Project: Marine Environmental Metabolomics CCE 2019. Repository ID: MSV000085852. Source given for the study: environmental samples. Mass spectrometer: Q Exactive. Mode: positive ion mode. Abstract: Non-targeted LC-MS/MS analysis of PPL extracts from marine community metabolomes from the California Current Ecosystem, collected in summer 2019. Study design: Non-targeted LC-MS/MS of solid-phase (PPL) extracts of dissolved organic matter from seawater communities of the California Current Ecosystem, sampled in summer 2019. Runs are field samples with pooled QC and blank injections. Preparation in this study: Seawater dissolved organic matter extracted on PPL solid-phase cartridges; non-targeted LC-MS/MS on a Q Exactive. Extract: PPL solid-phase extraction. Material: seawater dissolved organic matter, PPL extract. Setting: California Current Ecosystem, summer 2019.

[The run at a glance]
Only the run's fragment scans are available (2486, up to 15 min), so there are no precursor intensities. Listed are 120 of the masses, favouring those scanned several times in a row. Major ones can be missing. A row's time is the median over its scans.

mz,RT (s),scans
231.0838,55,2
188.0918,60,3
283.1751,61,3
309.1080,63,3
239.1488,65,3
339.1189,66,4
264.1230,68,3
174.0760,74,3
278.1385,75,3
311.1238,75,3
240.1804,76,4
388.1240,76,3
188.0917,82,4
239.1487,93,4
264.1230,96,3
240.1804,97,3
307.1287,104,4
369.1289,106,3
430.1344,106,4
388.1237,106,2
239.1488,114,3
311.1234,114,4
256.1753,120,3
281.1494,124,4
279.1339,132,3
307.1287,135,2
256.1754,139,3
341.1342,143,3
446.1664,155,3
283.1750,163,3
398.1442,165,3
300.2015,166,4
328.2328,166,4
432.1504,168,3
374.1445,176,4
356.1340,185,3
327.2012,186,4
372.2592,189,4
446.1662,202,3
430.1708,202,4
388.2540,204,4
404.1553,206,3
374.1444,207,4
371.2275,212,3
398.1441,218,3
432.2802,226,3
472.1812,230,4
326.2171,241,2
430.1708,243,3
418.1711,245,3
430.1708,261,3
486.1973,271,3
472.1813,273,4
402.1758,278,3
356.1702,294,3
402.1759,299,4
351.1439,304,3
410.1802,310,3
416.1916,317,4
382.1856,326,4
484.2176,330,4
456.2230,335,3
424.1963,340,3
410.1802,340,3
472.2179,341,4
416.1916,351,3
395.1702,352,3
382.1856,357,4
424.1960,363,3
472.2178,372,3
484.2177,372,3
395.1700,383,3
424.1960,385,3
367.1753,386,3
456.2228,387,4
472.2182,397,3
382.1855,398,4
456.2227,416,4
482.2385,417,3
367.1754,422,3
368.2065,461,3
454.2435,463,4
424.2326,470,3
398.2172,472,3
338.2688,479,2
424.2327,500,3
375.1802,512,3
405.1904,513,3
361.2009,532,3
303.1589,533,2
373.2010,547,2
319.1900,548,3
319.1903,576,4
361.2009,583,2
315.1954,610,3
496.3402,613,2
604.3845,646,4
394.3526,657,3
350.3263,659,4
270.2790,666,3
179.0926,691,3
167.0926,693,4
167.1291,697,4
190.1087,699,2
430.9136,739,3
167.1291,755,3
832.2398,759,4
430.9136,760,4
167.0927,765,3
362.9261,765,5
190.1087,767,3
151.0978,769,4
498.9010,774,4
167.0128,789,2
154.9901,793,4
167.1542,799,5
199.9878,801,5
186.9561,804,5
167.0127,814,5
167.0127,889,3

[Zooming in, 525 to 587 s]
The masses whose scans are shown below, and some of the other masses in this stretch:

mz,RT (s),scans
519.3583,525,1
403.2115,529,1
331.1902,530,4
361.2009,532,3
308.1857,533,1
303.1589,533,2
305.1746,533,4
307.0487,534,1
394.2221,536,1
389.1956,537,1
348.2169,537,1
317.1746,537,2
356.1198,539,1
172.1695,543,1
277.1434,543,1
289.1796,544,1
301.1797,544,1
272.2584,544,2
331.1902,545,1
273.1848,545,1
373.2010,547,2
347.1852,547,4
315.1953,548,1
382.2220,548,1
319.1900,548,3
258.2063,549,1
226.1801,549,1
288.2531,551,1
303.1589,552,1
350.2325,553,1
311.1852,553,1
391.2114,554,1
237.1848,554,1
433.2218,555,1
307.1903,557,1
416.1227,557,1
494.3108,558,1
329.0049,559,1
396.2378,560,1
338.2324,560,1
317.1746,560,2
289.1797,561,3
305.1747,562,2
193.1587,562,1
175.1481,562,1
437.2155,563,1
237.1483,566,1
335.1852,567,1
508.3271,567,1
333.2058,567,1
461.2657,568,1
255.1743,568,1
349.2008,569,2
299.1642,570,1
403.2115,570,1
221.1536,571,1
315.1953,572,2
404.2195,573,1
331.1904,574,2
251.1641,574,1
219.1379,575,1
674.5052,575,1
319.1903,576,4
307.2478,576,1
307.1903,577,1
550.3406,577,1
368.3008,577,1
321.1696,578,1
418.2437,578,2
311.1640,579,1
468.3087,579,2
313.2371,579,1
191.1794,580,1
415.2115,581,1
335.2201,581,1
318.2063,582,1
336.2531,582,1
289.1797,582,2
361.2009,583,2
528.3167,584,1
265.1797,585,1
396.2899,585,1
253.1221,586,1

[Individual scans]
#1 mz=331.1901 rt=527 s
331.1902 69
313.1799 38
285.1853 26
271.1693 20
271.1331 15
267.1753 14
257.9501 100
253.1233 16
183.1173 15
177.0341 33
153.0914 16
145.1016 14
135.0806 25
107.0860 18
Composition C20H27O4+; not identified further. Confidence 1.00.
Peak formulas, by exact mass:
107.0860 C8H11+
135.0806 C9H11O+
145.1016 C11H13+
153.0914 C9H13O2+
183.1173 C14H15+
253.1233 C17H17O2+
267.1753 C19H23O+
271.1331 C17H19O3+
271.1693 C18H23O2+
285.1853 C19H25O2+
313.1799 C20H25O3+
331.1902 C20H27O4+ (precursor)

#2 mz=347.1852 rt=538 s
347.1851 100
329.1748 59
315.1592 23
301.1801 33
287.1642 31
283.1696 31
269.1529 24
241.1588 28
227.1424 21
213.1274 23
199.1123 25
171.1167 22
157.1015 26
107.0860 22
Composition C20H27O5+; not identified further. Confidence 1.00.
Peak formulas, by exact mass:
107.0860 C8H11+
157.1015 C12H13+
171.1167 C13H15+
199.1123 C14H15O+
213.1274 C15H17O+
241.1588 C17H21O+
283.1696 C19H23O2+
287.1642 C18H23O3+
301.1801 C19H25O3+
315.1592 C19H23O4+
329.1748 C20H25O4+
347.1851 C20H27O5+ (precursor)

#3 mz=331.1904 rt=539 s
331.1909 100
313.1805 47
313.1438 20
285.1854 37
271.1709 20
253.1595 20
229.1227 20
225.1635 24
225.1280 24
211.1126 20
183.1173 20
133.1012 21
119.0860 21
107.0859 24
Composition C20H27O4+; not identified further. Confidence 1.00.
Peak formulas, by exact mass:
107.0859 C8H11+
119.0860 C9H11+
133.1012 C10H13+
183.1173 C14H15+
211.1126 C15H15O+
225.1280 C16H17O+
229.1227 C15H17O2+
253.1595 C18H21O+
271.1709 C18H23O2+
285.1854 C19H25O2+
313.1805 C20H25O3+
331.1909 C20H27O4+ (precursor)

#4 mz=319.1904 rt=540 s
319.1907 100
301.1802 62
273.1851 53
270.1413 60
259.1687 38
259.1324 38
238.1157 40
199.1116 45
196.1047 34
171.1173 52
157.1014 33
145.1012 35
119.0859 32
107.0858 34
Composition C19H27O4+; not identified further. Confidence 0.95.
Peak formulas, by exact mass:
107.0858 C8H11+
119.0859 C9H11+
145.1012 C11H13+
157.1014 C12H13+
171.1173 C13H15+
199.1116 C14H15O+
273.1851 C18H25O2+
301.1802 C19H25O3+
319.1907 C19H27O4+ (precursor)

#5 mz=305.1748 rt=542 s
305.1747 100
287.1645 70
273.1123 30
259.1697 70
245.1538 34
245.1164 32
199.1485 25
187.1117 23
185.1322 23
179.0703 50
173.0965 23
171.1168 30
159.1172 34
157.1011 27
Composition C18H25O4+; not identified further. Confidence 1.00.
Peak formulas, by exact mass:
157.1011 C12H13+
159.1172 C12H15+
171.1168 C13H15+
179.0703 C10H11O3+
185.1322 C14H17+
187.1117 C13H15O+
199.1485 C15H19+
245.1538 C16H21O2+
259.1697 C17H23O2+
287.1645 C18H23O3+
305.1747 C18H25O4+ (precursor)

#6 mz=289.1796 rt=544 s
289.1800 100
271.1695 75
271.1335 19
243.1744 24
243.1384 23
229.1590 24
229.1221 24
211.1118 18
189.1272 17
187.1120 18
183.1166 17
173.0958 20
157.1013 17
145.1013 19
Composition C18H25O3+; not identified further. Confidence 1.00.
Peak formulas, by exact mass:
145.1013 C11H13+
157.1013 C12H13+
183.1166 C14H15+
187.1120 C13H15O+
189.1272 C13H17O+
211.1118 C15H15O+
229.1590 C16H21O+
243.1384 C16H19O2+
243.1744 C17H23O+
271.1695 C18H23O2+
289.1800 C18H25O3+ (precursor)

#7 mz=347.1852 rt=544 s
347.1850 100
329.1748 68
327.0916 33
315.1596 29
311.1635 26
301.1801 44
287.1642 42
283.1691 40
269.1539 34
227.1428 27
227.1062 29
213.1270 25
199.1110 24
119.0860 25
Composition C20H27O5+; not identified further. Confidence 1.00.
Peak formulas, by exact mass:
119.0860 C9H11+
269.1539 C18H21O2+
287.1642 C18H23O3+
301.1801 C19H25O3+
315.1596 C19H23O4+
329.1748 C20H25O4+
347.1850 C20H27O5+ (precursor)

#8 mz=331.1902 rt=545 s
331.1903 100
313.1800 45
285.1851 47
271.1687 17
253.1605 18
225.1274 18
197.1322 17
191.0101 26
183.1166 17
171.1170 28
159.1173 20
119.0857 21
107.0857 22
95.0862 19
Composition C20H27O4+; not identified further. Confidence 1.00.
Peak formulas, by exact mass:
95.0862 C7H11+
107.0857 C8H11+
119.0857 C9H11+
159.1173 C12H15+
171.1170 C13H15+
183.1166 C14H15+
197.1322 C15H17+
225.1274 C16H17O+
253.1605 C18H21O+
285.1851 C19H25O2+
313.1800 C20H25O3+
331.1903 C20H27O4+ (precursor)

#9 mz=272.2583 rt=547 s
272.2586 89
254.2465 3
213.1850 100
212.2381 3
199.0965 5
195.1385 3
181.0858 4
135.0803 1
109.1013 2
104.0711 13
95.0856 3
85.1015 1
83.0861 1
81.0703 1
Composition C16H34NO2+; not identified further. Confidence 1.00.
Peak formulas, by exact mass:
104.0711 C4H10NO2+
213.1850 C13H25O2+
272.2586 C16H34NO2+ (precursor)

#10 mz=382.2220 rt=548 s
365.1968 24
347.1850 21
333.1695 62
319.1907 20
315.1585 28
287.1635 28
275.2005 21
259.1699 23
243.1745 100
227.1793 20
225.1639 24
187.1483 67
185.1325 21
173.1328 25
Ion C20H32NO6+, likely [M+NH4]+ of C20H28O6; structure open. Confidence 0.99.
Peak formulas, by exact mass:
173.1328 C13H17+
185.1325 C14H17+
187.1483 C14H19+
225.1639 C17H21+
227.1793 C17H23+
243.1745 C17H23O+
259.1699 C17H23O2+
275.2005 C18H27O2+
319.1907 C19H27O4+
365.1968 C20H29O6+

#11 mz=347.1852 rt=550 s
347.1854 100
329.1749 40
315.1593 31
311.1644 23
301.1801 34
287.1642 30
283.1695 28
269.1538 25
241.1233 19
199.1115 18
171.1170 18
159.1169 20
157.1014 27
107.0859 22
Composition C20H27O5+; not identified further. Confidence 0.99.
Peak formulas, by exact mass:
107.0859 C8H11+
157.1014 C12H13+
159.1169 C12H15+
171.1170 C13H15+
199.1115 C14H15O+
241.1233 C16H17O2+
269.1538 C18H21O2+
283.1695 C19H23O2+
287.1642 C18H23O3+
301.1801 C19H25O3+
311.1644 C20H23O3+
315.1593 C19H23O4+
329.1749 C20H25O4+
347.1854 C20H27O5+ (precursor)

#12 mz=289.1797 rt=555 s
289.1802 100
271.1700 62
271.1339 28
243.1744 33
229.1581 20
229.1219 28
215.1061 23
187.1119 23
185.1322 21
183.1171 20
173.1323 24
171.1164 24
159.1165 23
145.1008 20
Composition C18H25O3+; not identified further. Confidence 0.97.
Peak formulas, by exact mass:
145.1008 C11H13+
159.1165 C12H15+
171.1164 C13H15+
173.1323 C13H17+
183.1171 C14H15+
185.1322 C14H17+
187.1119 C13H15O+
243.1744 C17H23O+
271.1700 C18H23O2+
289.1802 C18H25O3+ (precursor)

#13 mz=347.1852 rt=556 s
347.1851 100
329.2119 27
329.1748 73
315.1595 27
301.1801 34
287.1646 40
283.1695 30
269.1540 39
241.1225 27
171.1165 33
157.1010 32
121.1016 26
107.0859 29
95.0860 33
Composition C20H27O5+; not identified further. Confidence 0.99.
Peak formulas, by exact mass:
95.0860 C7H11+
107.0859 C8H11+
121.1016 C9H13+
157.1010 C12H13+
171.1165 C13H15+
241.1225 C16H17O2+
269.1540 C18H21O2+
283.1695 C19H23O2+
287.1646 C18H23O3+
301.1801 C19H25O3+
315.1595 C19H23O4+
329.1748 C20H25O4+
347.1851 C20H27O5+ (precursor)

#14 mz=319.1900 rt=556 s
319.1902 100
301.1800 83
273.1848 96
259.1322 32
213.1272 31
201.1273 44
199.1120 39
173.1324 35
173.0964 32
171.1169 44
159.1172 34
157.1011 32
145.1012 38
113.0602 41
Composition C19H27O4+; not identified further. Confidence 1.00.
Peak formulas, by exact mass:
113.0602 C6H9O2+
145.1012 C11H13+
157.1011 C12H13+
159.1172 C12H15+
171.1169 C13H15+
173.1324 C13H17+
199.1120 C14H15O+
201.1273 C14H17O+
213.1272 C15H17O+
273.1848 C18H25O2+
301.1800 C19H25O3+
319.1902 C19H27O4+ (precursor)

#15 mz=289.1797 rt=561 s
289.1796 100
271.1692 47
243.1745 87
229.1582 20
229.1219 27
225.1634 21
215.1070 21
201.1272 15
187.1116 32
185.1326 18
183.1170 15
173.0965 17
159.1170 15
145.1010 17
Composition C18H25O3+; not identified further. Confidence 1.00.
Peak formulas, by exact mass:
145.1010 C11H13+
159.1170 C12H15+
183.1170 C14H15+
185.1326 C14H17+
187.1116 C13H15O+
201.1272 C14H17O+
215.1070 C14H15O2+
243.1745 C17H23O+
271.1692 C18H23O2+
289.1796 C18H25O3+ (precursor)

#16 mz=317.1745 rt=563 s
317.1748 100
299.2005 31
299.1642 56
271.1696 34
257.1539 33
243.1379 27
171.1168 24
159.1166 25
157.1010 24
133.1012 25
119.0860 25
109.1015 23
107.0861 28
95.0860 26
Composition C19H25O4+; not identified further. Confidence 1.00.
Peak formulas, by exact mass:
95.0860 C7H11+
107.0861 C8H11+
109.1015 C8H13+
119.0860 C9H11+
133.1012 C10H13+
157.1010 C12H13+
159.1166 C12H15+
171.1168 C13H15+
243.1379 C16H19O2+
257.1539 C17H21O2+
271.1696 C18H23O2+
299.1642 C19H23O3+
317.1748 C19H25O4+ (precursor)

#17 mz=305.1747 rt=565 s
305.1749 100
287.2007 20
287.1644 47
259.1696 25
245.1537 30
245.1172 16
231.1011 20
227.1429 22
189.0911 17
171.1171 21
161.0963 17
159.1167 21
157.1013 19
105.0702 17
Composition C18H25O4+; not identified further. Confidence 1.00.
Peak formulas, by exact mass:
105.0702 C8H9+
157.1013 C12H13+
159.1167 C12H15+
161.0963 C11H13O+
171.1171 C13H15+
189.0911 C12H13O2+
227.1429 C16H19O+
245.1172 C15H17O3+
245.1537 C16H21O2+
259.1696 C17H23O2+
287.1644 C18H23O3+
305.1749 C18H25O4+ (precursor)

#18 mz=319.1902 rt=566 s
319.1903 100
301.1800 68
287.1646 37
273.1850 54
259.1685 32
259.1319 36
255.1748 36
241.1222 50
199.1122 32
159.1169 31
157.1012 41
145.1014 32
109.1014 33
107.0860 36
Composition C19H27O4+; not identified further. Confidence 0.98.
Peak formulas, by exact mass:
107.0860 C8H11+
109.1014 C8H13+
145.1014 C11H13+
157.1012 C12H13+
159.1169 C12H15+
199.1122 C14H15O+
241.1222 C16H17O2+
255.1748 C18H23O+
273.1850 C18H25O2+
287.1646 C18H23O3+
301.1800 C19H25O3+
319.1903 C19H27O4+ (precursor)

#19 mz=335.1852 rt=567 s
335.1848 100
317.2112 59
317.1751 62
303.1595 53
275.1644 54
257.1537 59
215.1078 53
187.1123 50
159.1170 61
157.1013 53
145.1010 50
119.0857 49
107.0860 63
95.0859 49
Composition C19H27O5+; not identified further. Confidence 1.00.
Peak formulas, by exact mass:
95.0859 C7H11+
107.0860 C8H11+
119.0857 C9H11+
145.1010 C11H13+
157.1013 C12H13+
159.1170 C12H15+
187.1123 C13H15O+
215.1078 C14H15O2+
257.1537 C17H21O2+
275.1644 C17H23O3+
303.1595 C18H23O4+
317.1751 C19H25O4+
335.1848 C19H27O5+ (precursor)

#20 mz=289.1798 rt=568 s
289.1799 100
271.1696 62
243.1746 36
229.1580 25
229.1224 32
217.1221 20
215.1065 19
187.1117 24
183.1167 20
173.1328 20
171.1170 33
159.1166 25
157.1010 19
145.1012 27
Composition C18H25O3+; not identified further. Confidence 0.98.
Peak formulas, by exact mass:
145.1012 C11H13+
157.1010 C12H13+
159.1166 C12H15+
171.1170 C13H15+
173.1328 C13H17+
183.1167 C14H15+
187.1117 C13H15O+
215.1065 C14H15O2+
217.1221 C14H17O2+
229.1224 C15H17O2+
243.1746 C17H23O+
271.1696 C18H23O2+
289.1799 C18H25O3+ (precursor)

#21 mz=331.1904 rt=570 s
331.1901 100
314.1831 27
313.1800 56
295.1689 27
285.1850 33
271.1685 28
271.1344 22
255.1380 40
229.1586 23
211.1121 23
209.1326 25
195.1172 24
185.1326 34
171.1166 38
Composition C20H27O4+; not identified further. Confidence 0.99.
Peak formulas, by exact mass:
171.1166 C13H15+
185.1326 C14H17+
195.1172 C15H15+
209.1326 C16H17+
211.1121 C15H15O+
229.1586 C16H21O+
255.1380 C17H19O2+
271.1344 C17H19O3+
285.1850 C19H25O2+
313.1800 C20H25O3+
331.1901 C20H27O4+ (precursor)

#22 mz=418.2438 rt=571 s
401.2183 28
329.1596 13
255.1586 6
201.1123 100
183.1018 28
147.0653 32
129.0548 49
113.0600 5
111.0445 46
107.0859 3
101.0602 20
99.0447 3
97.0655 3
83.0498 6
Composition C20H36NO8+; not identified further. Confidence 1.00.
Peak formulas, by exact mass:
83.0498 C5H7O+
101.0602 C5H9O2+
111.0445 C6H7O2+
113.0600 C6H9O2+
129.0548 C6H9O3+
147.0653 C6H11O4+
183.1018 C10H15O3+
201.1123 C10H17O4+
329.1596 C16H25O7+
401.2183 C20H33O8+

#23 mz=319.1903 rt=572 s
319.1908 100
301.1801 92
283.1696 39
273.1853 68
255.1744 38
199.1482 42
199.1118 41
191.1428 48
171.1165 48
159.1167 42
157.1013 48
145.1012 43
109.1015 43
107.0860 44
Composition C19H27O4+; not identified further. Confidence 1.00.
Peak formulas, by exact mass:
107.0860 C8H11+
109.1015 C8H13+
145.1012 C11H13+
157.1013 C12H13+
159.1167 C12H15+
171.1165 C13H15+
191.1428 C13H19O+
199.1118 C14H15O+
199.1482 C15H19+
255.1744 C18H23O+
273.1853 C18H25O2+
283.1696 C19H23O2+
301.1801 C19H25O3+
319.1908 C19H27O4+ (precursor)

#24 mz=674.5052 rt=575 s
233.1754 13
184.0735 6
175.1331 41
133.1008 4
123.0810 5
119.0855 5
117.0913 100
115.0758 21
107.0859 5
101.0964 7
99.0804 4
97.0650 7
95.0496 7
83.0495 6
Tentatively PPG (11), CC(O)COC(C)COC(C)COC(C)COC(C)COC(C)COC(C)COC(C)COC(C)COC(C)COC(C)CO (C33H68O12, [M+NH4]+). Confidence 0.69. Class: Organooxygen compounds.
Peak formulas, by exact mass:
83.0495 C5H7O+
95.0496 C6H7O+
97.0650 C6H9O+
99.0804 C6H11O+
101.0964 C6H13O+
107.0859 C8H11+
115.0758 C6H11O2+
117.0913 C6H13O2+
119.0855 C9H11+
123.0810 C8H11O+
133.1008 C10H13+
175.1331 C9H19O3+
233.1754 C12H25O4+
Candidates for C33H68O12 [M+NH4]+, with the chance of each:
PPG (11), CC(O)COC(C)COC(C)COC(C)COC(C)COC(C)COC(C)COC(C)COC(C)COC(C)COC(C)CO: 0.69
none of these: 0.31

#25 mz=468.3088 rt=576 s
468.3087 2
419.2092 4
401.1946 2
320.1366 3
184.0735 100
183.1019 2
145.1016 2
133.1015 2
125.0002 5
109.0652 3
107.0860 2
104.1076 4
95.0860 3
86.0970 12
Level 3: LPC 14:0 | C22H46NO7P | [M+H]+.
Peak formulas, by exact mass:
86.0970 C5H12N+
104.1076 C5H14NO+
125.0002 C2H6O4P+
184.0735 C5H15NO4P+
468.3087 C22H47NO7P+ (precursor)

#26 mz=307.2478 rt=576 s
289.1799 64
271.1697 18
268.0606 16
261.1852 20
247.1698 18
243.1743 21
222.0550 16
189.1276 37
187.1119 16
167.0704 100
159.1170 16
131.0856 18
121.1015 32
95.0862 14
Ion formula probably C16H35O5+. This ion alone may not settle the call.

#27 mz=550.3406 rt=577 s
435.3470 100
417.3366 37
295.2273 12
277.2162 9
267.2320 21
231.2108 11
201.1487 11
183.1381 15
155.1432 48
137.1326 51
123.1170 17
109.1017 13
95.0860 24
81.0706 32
Ion C27H52NO8S+, likely [M+NH4]+ of C27H48O8S; structure open. Confidence 0.89.
Peak formulas, by exact mass:
81.0706 C6H9+
95.0860 C7H11+
109.1017 C8H13+
123.1170 C9H15+
137.1326 C10H17+
155.1432 C10H19O+
183.1381 C11H19O2+
201.1487 C11H21O3+
231.2108 C17H27+
267.2320 C17H31O2+
277.2162 C18H29O2+
295.2273 C18H31O3+

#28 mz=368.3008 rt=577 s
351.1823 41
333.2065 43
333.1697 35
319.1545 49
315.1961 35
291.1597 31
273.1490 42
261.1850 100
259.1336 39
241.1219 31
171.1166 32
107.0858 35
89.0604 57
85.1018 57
Composition C18H42NO6+; not identified further. A better scan would help confirm this. Some main peaks are unassigned, so the spectrum may be mixed.

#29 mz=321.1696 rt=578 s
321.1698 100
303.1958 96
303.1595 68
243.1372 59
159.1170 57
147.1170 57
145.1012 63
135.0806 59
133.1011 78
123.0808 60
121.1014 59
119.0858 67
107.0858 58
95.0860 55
Composition C18H25O5+; not identified further. Confidence 1.00.
Peak formulas, by exact mass:
95.0860 C7H11+
107.0858 C8H11+
119.0858 C9H11+
121.1014 C9H13+
123.0808 C8H11O+
133.1011 C10H13+
135.0806 C9H11O+
145.1012 C11H13+
147.1170 C11H15+
159.1170 C12H15+
303.1595 C18H23O4+
321.1698 C18H25O5+ (precursor)

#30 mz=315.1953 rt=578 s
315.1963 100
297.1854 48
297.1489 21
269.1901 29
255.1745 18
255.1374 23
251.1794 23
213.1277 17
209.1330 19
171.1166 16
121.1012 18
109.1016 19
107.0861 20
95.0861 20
Composition C20H27O3+; not identified further. Confidence 1.00.
Peak formulas, by exact mass:
95.0861 C7H11+
107.0861 C8H11+
109.1016 C8H13+
121.1012 C9H13+
171.1166 C13H15+
209.1330 C16H17+
213.1277 C15H17O+
251.1794 C19H23+
255.1745 C18H23O+
269.1901 C19H25O+
297.1854 C20H25O2+
315.1963 C20H27O3+ (precursor)

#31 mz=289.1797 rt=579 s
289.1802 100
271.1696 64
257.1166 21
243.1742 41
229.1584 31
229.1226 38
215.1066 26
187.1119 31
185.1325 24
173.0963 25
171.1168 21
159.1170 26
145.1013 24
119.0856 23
Composition C18H25O3+; not identified further. Confidence 1.00.
Peak formulas, by exact mass:
119.0856 C9H11+
145.1013 C11H13+
159.1170 C12H15+
171.1168 C13H15+
185.1325 C14H17+
187.1119 C13H15O+
215.1066 C14H15O2+
229.1226 C15H17O2+
243.1742 C17H23O+
271.1696 C18H23O2+
289.1802 C18H25O3+ (precursor)

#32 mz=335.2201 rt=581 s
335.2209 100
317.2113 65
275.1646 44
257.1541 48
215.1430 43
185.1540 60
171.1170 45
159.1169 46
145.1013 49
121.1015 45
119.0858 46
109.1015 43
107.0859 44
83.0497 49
Ion C18H32NaO4+, likely [M+Na]+ of C18H32O4; structure open. A better scan would help confirm this. Confidence 0.83.
Peak formulas, by exact mass:
83.0497 C5H7O+
107.0859 C8H11+
109.1015 C8H13+
119.0858 C9H11+
121.1015 C9H13+
145.1013 C11H13+
159.1169 C12H15+
171.1170 C13H15+
185.1540 C11H21O2+
215.1430 C15H19O+
335.2209 C18H32NaO4+ (precursor)

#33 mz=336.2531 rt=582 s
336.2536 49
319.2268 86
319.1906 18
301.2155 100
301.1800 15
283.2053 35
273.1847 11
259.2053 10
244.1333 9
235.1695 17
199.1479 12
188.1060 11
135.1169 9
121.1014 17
Ion C20H34NO3+, likely [M+NH4]+ of C20H30O3; structure open.

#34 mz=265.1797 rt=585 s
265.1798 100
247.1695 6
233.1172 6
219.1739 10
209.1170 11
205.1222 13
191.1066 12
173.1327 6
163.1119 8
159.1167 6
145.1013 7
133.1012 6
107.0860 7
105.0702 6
Ion C16H25O3+, likely [M+H]+ of C16H24O3; structure open. Confidence 0.80.
Peak formulas, by exact mass:
105.0702 C8H9+
107.0860 C8H11+
133.1012 C10H13+
145.1013 C11H13+
159.1167 C12H15+
163.1119 C11H15O+
173.1327 C13H17+
191.1066 C12H15O2+
205.1222 C13H17O2+
209.1170 C12H17O3+
247.1695 C16H23O2+
265.1798 C16H25O3+ (precursor)

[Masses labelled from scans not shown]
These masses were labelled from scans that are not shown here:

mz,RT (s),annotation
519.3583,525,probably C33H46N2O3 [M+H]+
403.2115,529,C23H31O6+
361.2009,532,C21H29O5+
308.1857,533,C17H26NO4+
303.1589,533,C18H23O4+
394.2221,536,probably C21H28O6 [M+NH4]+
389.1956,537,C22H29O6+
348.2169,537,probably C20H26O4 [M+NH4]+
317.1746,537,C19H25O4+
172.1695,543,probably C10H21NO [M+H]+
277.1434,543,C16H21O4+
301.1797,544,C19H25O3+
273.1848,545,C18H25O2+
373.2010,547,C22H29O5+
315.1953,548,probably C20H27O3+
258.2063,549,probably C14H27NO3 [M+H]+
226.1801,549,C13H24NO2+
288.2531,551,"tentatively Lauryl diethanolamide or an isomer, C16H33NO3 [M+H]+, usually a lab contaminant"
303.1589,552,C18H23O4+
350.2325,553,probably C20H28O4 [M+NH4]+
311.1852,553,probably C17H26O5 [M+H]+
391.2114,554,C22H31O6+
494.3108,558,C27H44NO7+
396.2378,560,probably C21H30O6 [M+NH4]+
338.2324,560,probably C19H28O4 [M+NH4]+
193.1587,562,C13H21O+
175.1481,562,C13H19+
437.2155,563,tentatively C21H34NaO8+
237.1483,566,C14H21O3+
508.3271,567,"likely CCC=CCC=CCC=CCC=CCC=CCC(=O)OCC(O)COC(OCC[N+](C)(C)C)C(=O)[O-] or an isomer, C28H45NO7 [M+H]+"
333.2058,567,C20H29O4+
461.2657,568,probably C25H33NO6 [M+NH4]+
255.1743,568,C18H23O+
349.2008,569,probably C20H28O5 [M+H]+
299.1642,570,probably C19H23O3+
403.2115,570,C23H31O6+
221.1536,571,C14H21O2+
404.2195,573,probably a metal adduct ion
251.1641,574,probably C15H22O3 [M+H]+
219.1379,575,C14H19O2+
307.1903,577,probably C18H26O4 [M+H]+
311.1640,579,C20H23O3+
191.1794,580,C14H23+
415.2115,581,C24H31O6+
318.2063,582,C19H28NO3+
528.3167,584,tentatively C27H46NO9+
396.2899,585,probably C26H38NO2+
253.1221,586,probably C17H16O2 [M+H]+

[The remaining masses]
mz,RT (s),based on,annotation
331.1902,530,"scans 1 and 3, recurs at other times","C20H27O4+ (perhaps background, or a peak's tail)"
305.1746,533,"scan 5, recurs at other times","C18H25O4+ (perhaps background, or a peak's tail)"
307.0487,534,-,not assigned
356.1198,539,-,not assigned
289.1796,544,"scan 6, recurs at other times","C18H25O3+ (perhaps background, or a peak's tail)"
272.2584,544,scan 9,C16H34NO2+
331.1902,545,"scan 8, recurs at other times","C20H27O4+ (perhaps background, or a peak's tail)"
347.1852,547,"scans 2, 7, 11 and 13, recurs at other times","C20H27O5+ (perhaps background, or a peak's tail)"
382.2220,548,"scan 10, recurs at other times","probably C20H28O6 [M+NH4]+ (perhaps background, or a peak's tail)"
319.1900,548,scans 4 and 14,C19H27O4+
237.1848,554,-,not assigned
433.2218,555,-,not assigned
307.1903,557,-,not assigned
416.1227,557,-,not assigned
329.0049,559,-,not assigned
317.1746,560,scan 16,C19H25O4+
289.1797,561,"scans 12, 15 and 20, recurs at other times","C18H25O3+ (perhaps background, or a peak's tail)"
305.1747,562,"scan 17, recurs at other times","C18H25O4+ (perhaps background, or a peak's tail)"
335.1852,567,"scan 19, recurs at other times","C19H27O5+ (perhaps background, or a peak's tail)"
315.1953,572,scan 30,C20H27O3+
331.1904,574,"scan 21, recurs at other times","C20H27O4+ (perhaps background, or a peak's tail)"
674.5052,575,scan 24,"tentatively PPG (11), C33H68O12 [M+NH4]+, usually a lab contaminant"
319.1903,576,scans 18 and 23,C19H27O4+
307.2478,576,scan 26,tentatively C16H35O5+
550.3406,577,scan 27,probably C27H48O8S [M+NH4]+
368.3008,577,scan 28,probably C18H42NO6+ (the spectrum may be mixed)
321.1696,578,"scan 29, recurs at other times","C18H25O5+ (perhaps background, or a peak's tail)"
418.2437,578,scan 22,C20H36NO8+
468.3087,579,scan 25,"LPC 14:0, C22H46NO7P [M+H]+"
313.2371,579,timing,probably [M+H]+ of the molecule that gives 335.2201 (C18H32O4)
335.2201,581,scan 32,probably C18H32O4 [M+Na]+
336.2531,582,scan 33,probably C20H30O3 [M+NH4]+
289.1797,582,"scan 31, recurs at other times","C18H25O3+ (perhaps background, or a peak's tail)"
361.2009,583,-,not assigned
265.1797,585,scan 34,probably C16H24O3 [M+H]+

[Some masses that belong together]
- At 581 s, 2 masses probably come from one molecule, C18H32O4: 335.2201 [M+Na]+ and 313.2371 [M+H]+.